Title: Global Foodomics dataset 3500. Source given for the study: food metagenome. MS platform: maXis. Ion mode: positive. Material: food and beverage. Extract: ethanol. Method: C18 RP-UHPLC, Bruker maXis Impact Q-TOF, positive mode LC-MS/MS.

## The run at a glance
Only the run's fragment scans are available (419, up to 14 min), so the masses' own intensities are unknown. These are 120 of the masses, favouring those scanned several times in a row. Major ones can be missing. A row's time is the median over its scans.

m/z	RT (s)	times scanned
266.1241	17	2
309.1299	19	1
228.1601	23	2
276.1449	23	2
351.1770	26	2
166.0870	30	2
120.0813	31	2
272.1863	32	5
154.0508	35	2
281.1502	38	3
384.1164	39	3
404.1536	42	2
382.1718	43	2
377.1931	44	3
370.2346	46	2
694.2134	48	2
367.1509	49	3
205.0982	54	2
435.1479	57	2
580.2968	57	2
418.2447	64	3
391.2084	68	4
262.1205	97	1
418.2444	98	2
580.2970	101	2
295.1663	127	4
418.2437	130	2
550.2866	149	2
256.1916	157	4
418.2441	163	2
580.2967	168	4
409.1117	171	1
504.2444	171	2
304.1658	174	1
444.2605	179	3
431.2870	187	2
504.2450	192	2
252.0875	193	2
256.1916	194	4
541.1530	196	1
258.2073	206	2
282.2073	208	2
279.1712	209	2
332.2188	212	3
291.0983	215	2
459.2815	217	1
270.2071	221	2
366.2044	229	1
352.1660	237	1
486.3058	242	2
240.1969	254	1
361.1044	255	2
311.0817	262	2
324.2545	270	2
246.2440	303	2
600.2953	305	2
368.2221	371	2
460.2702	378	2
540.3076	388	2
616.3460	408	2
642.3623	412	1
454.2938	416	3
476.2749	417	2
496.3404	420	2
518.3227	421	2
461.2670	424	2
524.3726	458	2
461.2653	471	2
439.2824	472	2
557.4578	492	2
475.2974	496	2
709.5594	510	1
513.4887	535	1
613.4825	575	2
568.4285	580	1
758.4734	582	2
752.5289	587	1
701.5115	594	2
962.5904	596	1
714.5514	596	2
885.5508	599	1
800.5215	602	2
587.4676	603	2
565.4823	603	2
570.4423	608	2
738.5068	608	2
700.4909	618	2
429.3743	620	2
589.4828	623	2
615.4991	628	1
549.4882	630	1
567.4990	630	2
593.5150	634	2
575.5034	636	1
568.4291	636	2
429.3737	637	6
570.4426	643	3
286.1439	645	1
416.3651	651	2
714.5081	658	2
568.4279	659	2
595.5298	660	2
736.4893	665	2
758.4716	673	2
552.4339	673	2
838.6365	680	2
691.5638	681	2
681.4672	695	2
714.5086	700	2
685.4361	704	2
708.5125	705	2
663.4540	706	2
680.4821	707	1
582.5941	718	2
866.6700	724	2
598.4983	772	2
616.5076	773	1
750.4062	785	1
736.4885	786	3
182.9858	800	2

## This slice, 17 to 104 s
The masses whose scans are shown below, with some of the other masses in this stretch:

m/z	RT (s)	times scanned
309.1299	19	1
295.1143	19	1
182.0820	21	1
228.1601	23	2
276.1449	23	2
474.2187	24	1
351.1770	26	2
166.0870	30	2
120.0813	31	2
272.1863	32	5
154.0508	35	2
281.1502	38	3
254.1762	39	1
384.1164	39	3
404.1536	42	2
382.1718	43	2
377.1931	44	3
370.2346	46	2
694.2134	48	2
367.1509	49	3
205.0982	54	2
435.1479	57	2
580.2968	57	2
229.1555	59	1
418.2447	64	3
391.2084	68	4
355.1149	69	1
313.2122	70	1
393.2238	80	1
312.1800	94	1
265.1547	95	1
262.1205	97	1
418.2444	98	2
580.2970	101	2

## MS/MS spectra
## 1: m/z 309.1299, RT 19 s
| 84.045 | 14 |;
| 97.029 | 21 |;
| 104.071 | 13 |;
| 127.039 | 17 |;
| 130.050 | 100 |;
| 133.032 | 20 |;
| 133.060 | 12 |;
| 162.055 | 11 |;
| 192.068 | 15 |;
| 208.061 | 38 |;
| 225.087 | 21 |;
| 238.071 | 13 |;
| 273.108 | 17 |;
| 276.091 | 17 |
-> C11H21N2O8+; most likely C11H20N2O8 as [M+H]+. No structure assigned.
Peak assignments: 84.045 C4H6NO+; 97.029 C5H5O2+; 104.071 C4H10NO2+; 127.039 C6H7O3+ (C5H14N2O5 lost); 130.050 C5H8NO3+ (C6H13NO5 lost); 133.060 C4H9N2O3+ (C7H12O5 lost); 162.055 C9H8NO2+; 208.061 C10H10NO4+; 225.087 C10H13N2O4+; 238.071 C11H12NO5+
Possible structures for C11H20N2O8 [M+H]+ (probability): NC(=O)CCC(NCC(=O)C(O)C(O)C(O)CO)C(=O)O (0.47); none of these (0.53)

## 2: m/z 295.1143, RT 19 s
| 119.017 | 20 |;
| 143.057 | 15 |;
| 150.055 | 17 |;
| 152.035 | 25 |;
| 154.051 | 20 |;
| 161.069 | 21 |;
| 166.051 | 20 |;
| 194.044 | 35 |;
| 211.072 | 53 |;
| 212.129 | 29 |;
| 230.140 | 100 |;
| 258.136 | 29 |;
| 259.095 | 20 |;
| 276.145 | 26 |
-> C10H19N2O8+; most likely C10H18N2O8 as [M+H]+. No structure assigned. This scan alone may not settle the call.
Peak assignments: 150.055 C8H8NO2+; 152.035 C7H6NO3+; 154.051 C7H8NO3+; 166.051 C8H8NO3+; 211.072 C9H11N2O4+; 259.095 C10H15N2O6+ (2 H2O lost)
Possible structures for C10H18N2O8 [M+H]+ (probability): NC(=O)CC(NC(C=O)C(O)C(O)C(O)CO)C(=O)O (in silico) (0.13); Fructose-asparagine, NC(=O)CC(NCC(=O)C(O)C(O)C(O)CO)C(=O)O (0.10); NC(=O)CC(NCC1(O)OCC(O)C(O)C1O)C(=O)O (0.04); none of these (0.73)

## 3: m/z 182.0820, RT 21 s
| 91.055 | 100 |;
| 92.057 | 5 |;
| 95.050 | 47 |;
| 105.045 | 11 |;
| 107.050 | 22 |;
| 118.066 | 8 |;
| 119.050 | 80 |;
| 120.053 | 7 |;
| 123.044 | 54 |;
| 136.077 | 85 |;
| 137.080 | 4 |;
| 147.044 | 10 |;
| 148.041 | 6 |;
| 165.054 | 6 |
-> Putatively Tyrosine (C9H11NO3, [M+H]+): NC(Cc1ccc(O)cc1)C(=O)O.
Peak assignments: 91.055 C7H7+ benzyl/tropylium; 95.050 C6H7O+ (*c1ccc(O)cc1); 107.050 C7H7O+ hydroxybenzyl; 118.066 C8H8N+ (CH2O2 + H2O lost); 119.050 C8H7O+ (CH5NO2 lost); 123.044 C7H7O2+ (C2H5NO lost); 136.077 C8H10NO+ tyrosine immonium; 165.054 C9H9O3+ (NH3 lost)

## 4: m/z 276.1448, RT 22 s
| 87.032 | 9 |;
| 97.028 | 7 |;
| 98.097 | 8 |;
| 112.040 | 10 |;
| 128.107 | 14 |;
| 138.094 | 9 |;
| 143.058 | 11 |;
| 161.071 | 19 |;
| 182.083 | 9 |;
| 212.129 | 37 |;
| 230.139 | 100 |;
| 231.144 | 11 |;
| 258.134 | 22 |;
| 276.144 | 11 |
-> The ion is C12H22NO6+. Class: Carboxylic acids and derivatives.
Peak assignments: 97.028 C5H5O2+ (C7H17NO4 lost); 98.097 C6H12N+ (C6H10O6 lost); 112.040 C5H6NO2+ (C7H16O4 lost); 128.107 C7H14NO+ (C5H8O5 lost); 182.083 C9H12NO3+; 212.129 C11H18NO3+ (CH2O2 + H2O lost); 230.139 C11H20NO4+ (CH2O2 lost); 258.134 C12H20NO5+ (H2O lost); 276.144 precursor

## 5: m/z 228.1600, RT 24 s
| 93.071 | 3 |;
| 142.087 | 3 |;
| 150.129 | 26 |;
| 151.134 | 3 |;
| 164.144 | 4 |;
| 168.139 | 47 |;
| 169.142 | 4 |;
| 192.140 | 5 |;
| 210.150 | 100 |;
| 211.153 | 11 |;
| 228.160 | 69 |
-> C12H22NO3+; most likely C12H21NO3 as [M+H]+. No structure assigned.
Peak assignments: 150.129 C10H16N+ (C2H6O3 lost); 168.139 C10H18NO+ (C2H4O2 lost); 192.140 C12H18NO+ (2 H2O lost); 210.150 C12H20NO2+ (H2O lost); 228.160 precursor

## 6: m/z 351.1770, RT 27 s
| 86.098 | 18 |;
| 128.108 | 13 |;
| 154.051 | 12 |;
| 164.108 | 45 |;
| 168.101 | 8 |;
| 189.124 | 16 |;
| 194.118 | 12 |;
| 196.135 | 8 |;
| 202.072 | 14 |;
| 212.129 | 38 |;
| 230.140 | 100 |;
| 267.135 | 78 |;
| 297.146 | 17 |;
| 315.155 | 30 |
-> C14H27N2O8+; most likely C14H26N2O8 as [M+H]+. No structure assigned.
Peak assignments: 128.108 C7H14NO+; 154.051 C7H8NO3+; 164.108 C10H14NO+; 189.124 C8H17N2O3+ (C6H10O5 lost); 194.118 C11H16NO2+; 196.135 C11H18NO2+ (C3H9NO6 lost); 202.072 C8H12NO5+ (C6H15NO3 lost); 212.129 C11H18NO3+ (C3H9NO5 lost); 230.140 C11H20NO4+ (C3H7NO4 lost); 267.135 C13H19N2O4+; 297.146 C14H21N2O5+ (3 H2O lost); 315.155 C14H23N2O6+ (2 H2O lost)
Possible structures for C14H26N2O8 [M+H]+ (probability): CC(C)CC(NCC(=O)C(O)C(O)C(O)CO)C(=O)NCC(=O)O (in silico) (0.10); CCC(C)C(NCC(=O)C(O)C(O)C(O)CO)C(=O)NCC(=O)O (in silico) (0.04); none of these (0.86)

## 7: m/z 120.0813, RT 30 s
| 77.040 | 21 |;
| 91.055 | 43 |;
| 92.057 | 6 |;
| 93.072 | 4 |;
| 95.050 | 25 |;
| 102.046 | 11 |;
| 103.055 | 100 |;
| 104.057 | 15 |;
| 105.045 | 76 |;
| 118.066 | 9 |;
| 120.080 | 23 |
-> The ion is C8H10N+. Possibly formed in the source.
Peak assignments: 77.040 C6H5+ (C2H5N lost); 91.055 C7H7+ (CH3N lost); 102.046 C8H6+•; 103.055 C8H7+ (NH3 lost); 120.080 precursor

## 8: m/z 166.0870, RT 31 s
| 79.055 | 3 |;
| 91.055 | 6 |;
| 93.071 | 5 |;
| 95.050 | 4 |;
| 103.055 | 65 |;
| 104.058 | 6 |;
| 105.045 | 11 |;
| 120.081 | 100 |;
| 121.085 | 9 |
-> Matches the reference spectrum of Phenylalanine. Formula C9H11NO2, ion [M+H]+, structure NC(Cc1ccccc1)C(=O)O.
Peak assignments: 79.055 C6H7+ (*c1ccccc1); 91.055 C7H7+ benzyl/tropylium; 93.071 C7H9+ (*Cc1ccccc1); 95.050 C6H7O+ (C3H5NO lost); 103.055 C8H7+ (CH5NO2 lost); 120.081 C8H10N+ phenylalanine immonium

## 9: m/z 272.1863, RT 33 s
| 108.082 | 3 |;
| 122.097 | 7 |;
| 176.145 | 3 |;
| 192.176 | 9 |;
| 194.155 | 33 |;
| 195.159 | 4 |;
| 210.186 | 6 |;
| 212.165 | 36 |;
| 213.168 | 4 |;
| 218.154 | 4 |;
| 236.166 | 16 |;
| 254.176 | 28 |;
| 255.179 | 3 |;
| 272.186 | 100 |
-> C14H26NO4+; most likely C14H25NO4 as [M+H]+. No structure assigned.
Peak assignments: 108.082 C7H10N+ (C7H16O4 lost); 122.097 C8H12N+ (C6H14O4 lost); 176.145 C12H18N+; 192.176 C13H22N+ (CH4O4 lost); 194.155 C12H20NO+ (C2H6O3 lost); 210.186 C13H24NO+ (CH2O3 lost); 212.165 C12H22NO2+ (C2H4O2 lost); 218.154 C14H20NO+ (3 H2O lost); 236.166 C14H22NO2+ (2 H2O lost); 254.176 C14H24NO3+ (H2O lost); 272.186 precursor

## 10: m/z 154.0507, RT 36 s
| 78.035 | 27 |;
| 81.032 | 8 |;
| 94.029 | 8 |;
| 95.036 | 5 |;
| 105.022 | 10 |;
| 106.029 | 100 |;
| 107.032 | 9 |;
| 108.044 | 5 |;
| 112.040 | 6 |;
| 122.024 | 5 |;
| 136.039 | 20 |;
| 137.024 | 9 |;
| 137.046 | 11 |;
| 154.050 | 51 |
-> C7H8NO3+; most likely C7H7NO3 as [M+H]+. No structure assigned.
Peak assignments: 78.035 C5H4N+ (C2H4O3 lost); 94.029 C5H4NO+ (C2H4O2 lost); 106.029 C6H4NO+ (CH4O2 lost); 108.044 C6H6NO+ (CH2O2 lost); 112.040 C5H6NO2+ (C2H2O lost); 122.024 C6H4NO2+ (CH4O lost); 136.039 C7H6NO2+ (H2O lost); 137.024 C7H5O3+ (NH3 lost); 154.050 precursor

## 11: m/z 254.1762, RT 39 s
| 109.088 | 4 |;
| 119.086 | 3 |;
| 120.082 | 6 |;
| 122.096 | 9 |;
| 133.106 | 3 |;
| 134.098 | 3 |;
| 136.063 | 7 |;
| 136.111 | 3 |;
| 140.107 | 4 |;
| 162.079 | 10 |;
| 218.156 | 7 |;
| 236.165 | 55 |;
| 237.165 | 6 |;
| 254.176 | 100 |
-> The ion is C14H24NO3+. Another ion of the same compound would help confirm this.
Peak assignments: 119.086 C9H11+ (C5H13NO3 lost); 120.082 C8H10N+ (C6H14O3 lost); 140.107 C8H14NO+ (C6H10O2 lost); 218.156 C14H20NO+ (2 H2O lost); 236.165 C14H22NO2+ (H2O lost); 254.176 precursor

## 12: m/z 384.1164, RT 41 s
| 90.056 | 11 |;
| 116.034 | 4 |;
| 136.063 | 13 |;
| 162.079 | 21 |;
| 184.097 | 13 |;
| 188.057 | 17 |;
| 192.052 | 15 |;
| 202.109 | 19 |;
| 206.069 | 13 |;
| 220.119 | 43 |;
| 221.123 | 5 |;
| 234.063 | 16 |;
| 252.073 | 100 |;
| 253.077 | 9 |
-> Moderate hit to S-N6-succinyladenosine, O=C(O)CC(Nc1ncnc2c1ncn2C1OC(CO)C(O)C1O)C(=O)O; C14H17N5O8 as [M+H]+. The formula is firmer than the structure.
Peak assignments: 136.063 C5H6N5+; 162.079 C7H8N5+; 188.057 C8H6N5O+ (C6H12O7 lost); 192.052 C7H6N5O2+ (C7H12O6 lost); 206.069 C8H8N5O2+ (C6H10O6 lost); 252.073 C9H10N5O4+ (C5H8O4 lost)

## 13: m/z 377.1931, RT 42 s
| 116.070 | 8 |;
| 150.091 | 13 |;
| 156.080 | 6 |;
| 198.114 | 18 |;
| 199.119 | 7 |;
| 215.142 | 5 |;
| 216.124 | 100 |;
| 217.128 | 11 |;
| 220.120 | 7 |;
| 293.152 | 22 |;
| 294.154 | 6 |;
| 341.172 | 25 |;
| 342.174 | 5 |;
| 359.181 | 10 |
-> C16H29N2O8+; most likely C16H28N2O8 as [M+H]+. No structure assigned. Class: Carboxylic acids and derivatives.
Peak assignments: 116.070 C5H10NO2+; 150.091 C9H12NO+; 198.114 C10H16NO3+ (C6H13NO5 lost); 216.124 C10H18NO4+ (C6H11NO4 lost); 220.120 C9H18NO5+ (C7H11NO3 lost); 293.152 C15H21N2O4+; 341.172 C16H25N2O6+ (2 H2O lost); 359.181 C16H27N2O7+ (H2O lost)
Possible structures for C16H28N2O8 [M+H]+ (probability): CC(C)C(NCC(=O)C(O)C(O)C(O)CO)C(=O)N1CCCC1C(=O)O (in silico) (0.14); none of these (0.86)

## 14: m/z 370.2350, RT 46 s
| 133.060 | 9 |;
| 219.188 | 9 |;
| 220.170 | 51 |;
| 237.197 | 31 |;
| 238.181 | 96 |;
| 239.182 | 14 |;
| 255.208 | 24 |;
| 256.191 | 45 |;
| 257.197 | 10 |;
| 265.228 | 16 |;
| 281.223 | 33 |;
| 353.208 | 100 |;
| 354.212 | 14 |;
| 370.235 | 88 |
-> C18H32N3O5+; most likely C18H31N3O5 as [M+H]+. No structure assigned.
Peak assignments: 220.170 C14H22NO+ (C4H10N2O4 lost); 237.197 C14H25N2O+ (C4H7NO4 lost); 238.181 C14H24NO2+ (C4H8N2O3 lost); 255.208 C14H27N2O2+ (C4H5NO3 lost); 256.191 C14H26NO3+ (C4H6N2O2 lost); 265.228 C16H29N2O+ (C2H3NO4 lost); 281.223 C16H29N2O2+ (C2H3NO3 lost); 353.208 C18H29N2O5+ (NH3 lost); 370.235 precursor

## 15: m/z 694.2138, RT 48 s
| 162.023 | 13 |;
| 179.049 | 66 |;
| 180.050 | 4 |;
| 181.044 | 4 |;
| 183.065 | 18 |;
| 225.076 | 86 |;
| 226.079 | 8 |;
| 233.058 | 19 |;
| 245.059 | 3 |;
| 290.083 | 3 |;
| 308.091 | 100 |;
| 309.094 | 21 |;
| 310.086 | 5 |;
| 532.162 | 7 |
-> C27H40N3O16S+; most likely C27H39N3O16S as [M+H]+. No structure assigned.
Peak assignments: 162.023 C5H8NO3S+; 183.065 C9H11O4+; 225.076 C11H13O5+; 532.162 C21H30N3O11S+ (C6H10O5 lost)

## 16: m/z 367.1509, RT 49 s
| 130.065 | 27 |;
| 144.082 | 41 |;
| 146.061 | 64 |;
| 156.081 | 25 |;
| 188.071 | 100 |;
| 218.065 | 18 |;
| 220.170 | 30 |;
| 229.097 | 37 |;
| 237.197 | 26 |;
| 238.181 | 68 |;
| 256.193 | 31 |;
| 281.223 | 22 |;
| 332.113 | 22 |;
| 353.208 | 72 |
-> C17H23N2O7+; most likely C17H22N2O7 as [M+H]+. No structure assigned.
Peak assignments: 130.065 C9H8N+; 144.082 C10H10N+; 146.061 C9H8NO+; 156.081 C11H10N+; 188.071 C11H10NO2+ (C6H13NO5 lost); 220.170 C14H22NO+ (C3HNO6 lost); 229.097 C13H13N2O2+ (C4H10O5 lost); 332.113 C17H18NO6+ (H2O + NH3 lost)

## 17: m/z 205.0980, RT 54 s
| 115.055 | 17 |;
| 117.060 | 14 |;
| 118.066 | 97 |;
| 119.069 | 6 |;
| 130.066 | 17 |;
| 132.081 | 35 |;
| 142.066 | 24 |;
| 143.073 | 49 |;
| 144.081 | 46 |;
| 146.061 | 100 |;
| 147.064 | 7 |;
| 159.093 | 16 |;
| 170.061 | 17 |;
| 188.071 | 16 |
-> [M+H]+, C11H12N2O2, NC(Cc1c[nH]c2ccccc12)C(=O)O, Tryptophan [level 2].
Peak assignments: 115.055 C9H7+ (C2H6N2O2 lost); 118.066 C8H8N+ (*c1c[nH]c2ccccc12); 130.066 C9H8N+ indolylmethyl (quinolinium); 132.081 C9H10N+ (*Cc1c[nH]c2ccccc12); 142.066 C10H8N+ (CH5NO2 lost); 143.073 C10H9N+•; 144.081 C10H10N+ (CH3NO2 lost); 146.061 C9H8NO+ (C2H5NO lost); 159.093 C10H11N2+ tryptophan immonium; 170.061 C11H8NO+ (H2O + NH3 lost); 188.071 C11H10NO2+ (NH3 lost)

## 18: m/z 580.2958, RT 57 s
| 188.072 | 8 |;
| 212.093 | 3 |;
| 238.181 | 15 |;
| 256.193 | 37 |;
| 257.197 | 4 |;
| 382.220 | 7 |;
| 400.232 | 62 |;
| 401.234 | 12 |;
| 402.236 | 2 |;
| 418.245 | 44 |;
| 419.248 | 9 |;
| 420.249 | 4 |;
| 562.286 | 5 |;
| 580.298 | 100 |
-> Tentative composition C26H46NO13+.
Peak assignments: 188.072 C11H10NO2+; 212.093 C10H14NO4+; 238.181 C14H24NO2+; 256.193 C14H26NO3+; 418.245 C20H36NO8+ (C6H10O5 lost); 562.286 C26H44NO12+ (H2O lost); 580.298 precursor

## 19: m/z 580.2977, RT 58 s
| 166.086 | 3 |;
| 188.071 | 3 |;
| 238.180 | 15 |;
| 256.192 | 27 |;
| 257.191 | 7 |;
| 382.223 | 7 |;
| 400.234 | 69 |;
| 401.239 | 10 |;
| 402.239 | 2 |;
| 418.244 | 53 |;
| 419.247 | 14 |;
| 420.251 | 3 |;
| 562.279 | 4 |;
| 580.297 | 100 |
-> Tentative composition C26H46NO13+.
Peak assignments: 238.180 C14H24NO2+; 256.192 C14H26NO3+; 257.191 C18H25O+; 382.223 C20H32NO6+ (C6H14O7 lost); 400.234 C20H34NO7+ (C6H12O6 lost); 418.244 C20H36NO8+ (C6H10O5 lost); 580.297 precursor

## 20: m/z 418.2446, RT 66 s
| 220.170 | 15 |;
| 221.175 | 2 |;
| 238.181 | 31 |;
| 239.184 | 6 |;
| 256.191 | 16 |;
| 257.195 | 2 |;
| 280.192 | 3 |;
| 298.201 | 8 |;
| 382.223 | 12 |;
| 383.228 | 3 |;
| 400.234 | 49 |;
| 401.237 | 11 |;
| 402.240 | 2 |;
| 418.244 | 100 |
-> C20H36NO8+; most likely C20H35NO8 as [M+H]+. No structure assigned.
Peak assignments: 220.170 C14H22NO+ (C6H14O7 lost); 238.181 C14H24NO2+ (C6H12O6 lost); 256.191 C14H26NO3+ (C6H10O5 lost); 280.192 C16H26NO3+ (C4H10O5 lost); 298.201 C16H28NO4+ (C4H8O4 lost); 382.223 C20H32NO6+ (2 H2O lost); 400.234 C20H34NO7+ (H2O lost); 418.244 precursor

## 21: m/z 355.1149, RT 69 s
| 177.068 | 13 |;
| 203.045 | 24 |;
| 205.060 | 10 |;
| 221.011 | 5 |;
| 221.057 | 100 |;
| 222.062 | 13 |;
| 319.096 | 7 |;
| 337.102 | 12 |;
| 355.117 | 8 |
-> C15H19N2O8+; most likely C15H18N2O8 as [M+H]+. No structure assigned.
Peak assignments: 177.068 C9H9N2O2+ (C6H10O6 lost); 203.045 C10H7N2O3+ (C5H12O5 lost); 221.057 C10H9N2O4+ (C5H10O4 lost); 355.117 precursor

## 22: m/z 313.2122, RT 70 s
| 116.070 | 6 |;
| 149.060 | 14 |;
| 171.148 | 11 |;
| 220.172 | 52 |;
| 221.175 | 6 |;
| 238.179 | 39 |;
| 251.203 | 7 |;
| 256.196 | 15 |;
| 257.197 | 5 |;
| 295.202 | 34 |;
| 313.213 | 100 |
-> Losses from the precursor: H2O to 295.202, C2H5NO2 to 238.179. Formula: undetermined. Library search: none.

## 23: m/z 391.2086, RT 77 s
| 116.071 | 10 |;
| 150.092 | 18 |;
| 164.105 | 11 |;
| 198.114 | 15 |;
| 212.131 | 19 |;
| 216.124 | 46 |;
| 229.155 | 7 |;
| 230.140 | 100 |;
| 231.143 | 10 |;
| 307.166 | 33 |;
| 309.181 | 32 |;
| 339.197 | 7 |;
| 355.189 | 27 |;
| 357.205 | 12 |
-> C17H31N2O8+; most likely C17H30N2O8 as [M+H]+. No structure assigned.
Peak assignments: 116.071 C5H10NO2+; 150.092 C9H12NO+; 198.114 C10H16NO3+ (C7H15NO5 lost); 212.131 C14H16N2+•; 216.124 C10H18NO4+ (C7H13NO4 lost); 229.155 C11H21N2O3+ (C6H10O5 lost); 230.140 C11H20NO4+ (C6H11NO4 lost); 307.166 C16H23N2O4+; 309.181 C16H25N2O4+; 355.189 C17H27N2O6+ (2 H2O lost)
Possible structures for C17H30N2O8 [M+H]+ (probability): CC(C)CC(NCC(=O)C(O)C(O)C(O)CO)C(=O)N1CCCC1C(=O)O (in silico) (0.12); CCC(C)C(NCC(=O)C(O)C(O)C(O)CO)C(=O)N1CCCC1C(=O)O (in silico) (0.04); none of these (0.84)

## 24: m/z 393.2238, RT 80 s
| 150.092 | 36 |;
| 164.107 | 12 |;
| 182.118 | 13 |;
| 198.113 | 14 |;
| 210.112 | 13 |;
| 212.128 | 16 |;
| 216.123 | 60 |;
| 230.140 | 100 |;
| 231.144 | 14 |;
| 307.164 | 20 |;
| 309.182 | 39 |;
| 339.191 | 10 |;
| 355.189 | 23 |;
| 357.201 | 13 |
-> C17H33N2O8+; most likely C17H32N2O8 as [M+H]+. No structure assigned. Class: Carboxylic acids and derivatives.
Peak assignments: 150.092 C9H12NO+; 164.107 C10H14NO+; 182.118 C10H16NO2+; 198.113 C10H16NO3+ (C7H17NO5 lost); 210.112 C11H16NO3+; 212.128 C11H18NO3+ (C6H15NO5 lost); 216.123 C10H18NO4+ (C7H15NO4 lost); 230.140 C11H20NO4+ (C6H13NO4 lost); 309.182 C16H25N2O4+; 339.191 C17H27N2O5+ (3 H2O lost); 357.201 C17H29N2O6+ (2 H2O lost)

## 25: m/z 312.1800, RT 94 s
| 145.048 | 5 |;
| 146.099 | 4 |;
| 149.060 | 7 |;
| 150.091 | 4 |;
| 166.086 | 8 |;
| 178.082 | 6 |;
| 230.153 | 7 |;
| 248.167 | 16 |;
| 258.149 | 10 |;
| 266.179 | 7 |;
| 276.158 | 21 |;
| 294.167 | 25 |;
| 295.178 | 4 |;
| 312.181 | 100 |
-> Losses from the precursor: 2 H2O to 276.158, 3 H2O to 258.149. Formula: undetermined. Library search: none.

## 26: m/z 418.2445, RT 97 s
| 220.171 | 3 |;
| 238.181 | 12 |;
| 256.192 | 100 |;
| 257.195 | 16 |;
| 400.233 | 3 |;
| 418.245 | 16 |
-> C20H36NO8+; most likely C20H35NO8 as [M+H]+. No structure assigned.
Peak assignments: 238.181 C14H24NO2+ (C6H12O6 lost); 256.192 C14H26NO3+ (C6H10O5 lost); 418.245 precursor

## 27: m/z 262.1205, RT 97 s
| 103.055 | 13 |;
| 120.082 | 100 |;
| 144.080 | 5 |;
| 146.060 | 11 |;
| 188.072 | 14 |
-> C13H16N3O3+; most likely C13H15N3O3 as [M+H]+. No structure assigned.
Peak assignments: 103.055 C8H7+ (C5H9N3O3 lost); 120.082 C8H10N+ (C5H6N2O3 lost); 146.060 C9H8NO+ (C4H8N2O2 lost); 188.072 C11H10NO2+ (C2H6N2O lost)
Possible structures for C13H15N3O3 [M+H]+ (probability): Glycyl-tryptophan, NCC(=O)NC(Cc1c[nH]c2ccccc12)C(=O)O (0.36); none of these (0.64)

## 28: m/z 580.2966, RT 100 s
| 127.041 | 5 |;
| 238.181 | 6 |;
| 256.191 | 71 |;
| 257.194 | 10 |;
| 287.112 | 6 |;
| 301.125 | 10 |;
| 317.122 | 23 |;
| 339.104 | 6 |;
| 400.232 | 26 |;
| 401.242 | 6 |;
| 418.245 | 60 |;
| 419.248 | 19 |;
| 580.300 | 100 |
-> Losses from the precursor: C6H10O5 to 418.245, C6H12O6 to 400.232, C12H20O10 to 256.191. Formula: undetermined. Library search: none.

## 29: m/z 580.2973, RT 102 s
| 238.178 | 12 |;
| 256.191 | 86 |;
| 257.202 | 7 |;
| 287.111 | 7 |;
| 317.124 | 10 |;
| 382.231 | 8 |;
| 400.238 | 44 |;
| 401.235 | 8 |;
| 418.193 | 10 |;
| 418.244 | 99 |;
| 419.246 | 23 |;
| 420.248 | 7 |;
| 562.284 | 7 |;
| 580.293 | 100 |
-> Losses from the precursor: C6H10O5 to 418.244, C12H20O10 to 256.191. Formula: undetermined. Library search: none.

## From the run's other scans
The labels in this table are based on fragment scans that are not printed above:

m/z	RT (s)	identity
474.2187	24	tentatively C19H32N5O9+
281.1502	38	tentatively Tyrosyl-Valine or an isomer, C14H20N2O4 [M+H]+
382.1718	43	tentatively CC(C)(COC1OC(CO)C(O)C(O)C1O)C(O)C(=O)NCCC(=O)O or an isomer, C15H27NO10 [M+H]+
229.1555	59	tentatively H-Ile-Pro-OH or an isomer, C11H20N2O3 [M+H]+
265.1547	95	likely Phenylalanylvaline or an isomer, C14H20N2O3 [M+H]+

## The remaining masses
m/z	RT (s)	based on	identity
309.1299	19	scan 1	probably C11H20N2O8 [M+H]+
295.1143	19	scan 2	probably C10H18N2O8 [M+H]+
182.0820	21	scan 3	putatively Tyrosine, C9H11NO3 [M+H]+
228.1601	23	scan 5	probably C12H21NO3 [M+H]+
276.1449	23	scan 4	C12H22NO6+
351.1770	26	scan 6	probably C14H26N2O8 [M+H]+
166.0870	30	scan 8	putatively Phenylalanine, C9H11NO2 [M+H]+
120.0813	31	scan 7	C8H10N+
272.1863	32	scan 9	probably C14H25NO4 [M+H]+
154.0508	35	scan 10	probably C7H7NO3 [M+H]+
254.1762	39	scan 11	probably C14H24NO3+
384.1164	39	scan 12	tentatively S-N6-succinyladenosine or an isomer, C14H17N5O8 [M+H]+
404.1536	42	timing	probably [M+Na]+ of the molecule that gives 382.1718 (C15H27NO10)
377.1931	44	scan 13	probably C16H28N2O8 [M+H]+
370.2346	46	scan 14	probably C18H31N3O5 [M+H]+
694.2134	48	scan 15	probably C27H39N3O16S [M+H]+
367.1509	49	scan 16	probably C17H22N2O7 [M+H]+
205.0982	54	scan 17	putatively Tryptophan, C11H12N2O2 [M+H]+
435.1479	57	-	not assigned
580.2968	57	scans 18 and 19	tentatively C26H46NO13+
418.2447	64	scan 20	probably C20H35NO8 [M+H]+
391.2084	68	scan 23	probably C17H30N2O8 [M+H]+
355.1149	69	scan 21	probably C15H18N2O8 [M+H]+
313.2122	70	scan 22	not assigned
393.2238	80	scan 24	probably C17H32N2O8 [M+H]+
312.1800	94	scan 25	not assigned
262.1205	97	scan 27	probably C13H15N3O3 [M+H]+
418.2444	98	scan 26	probably C20H35NO8 [M+H]+
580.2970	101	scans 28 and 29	not assigned

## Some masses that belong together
- At 43 s, 2 masses probably come from one molecule, tentatively CC(C)(COC1OC(CO)C(O)C(O)C1O)C(O)C(=O)NCCC(=O)O or an isomer (C15H27NO10): 382.1718 [M+H]+ and 404.1536 [M+Na]+.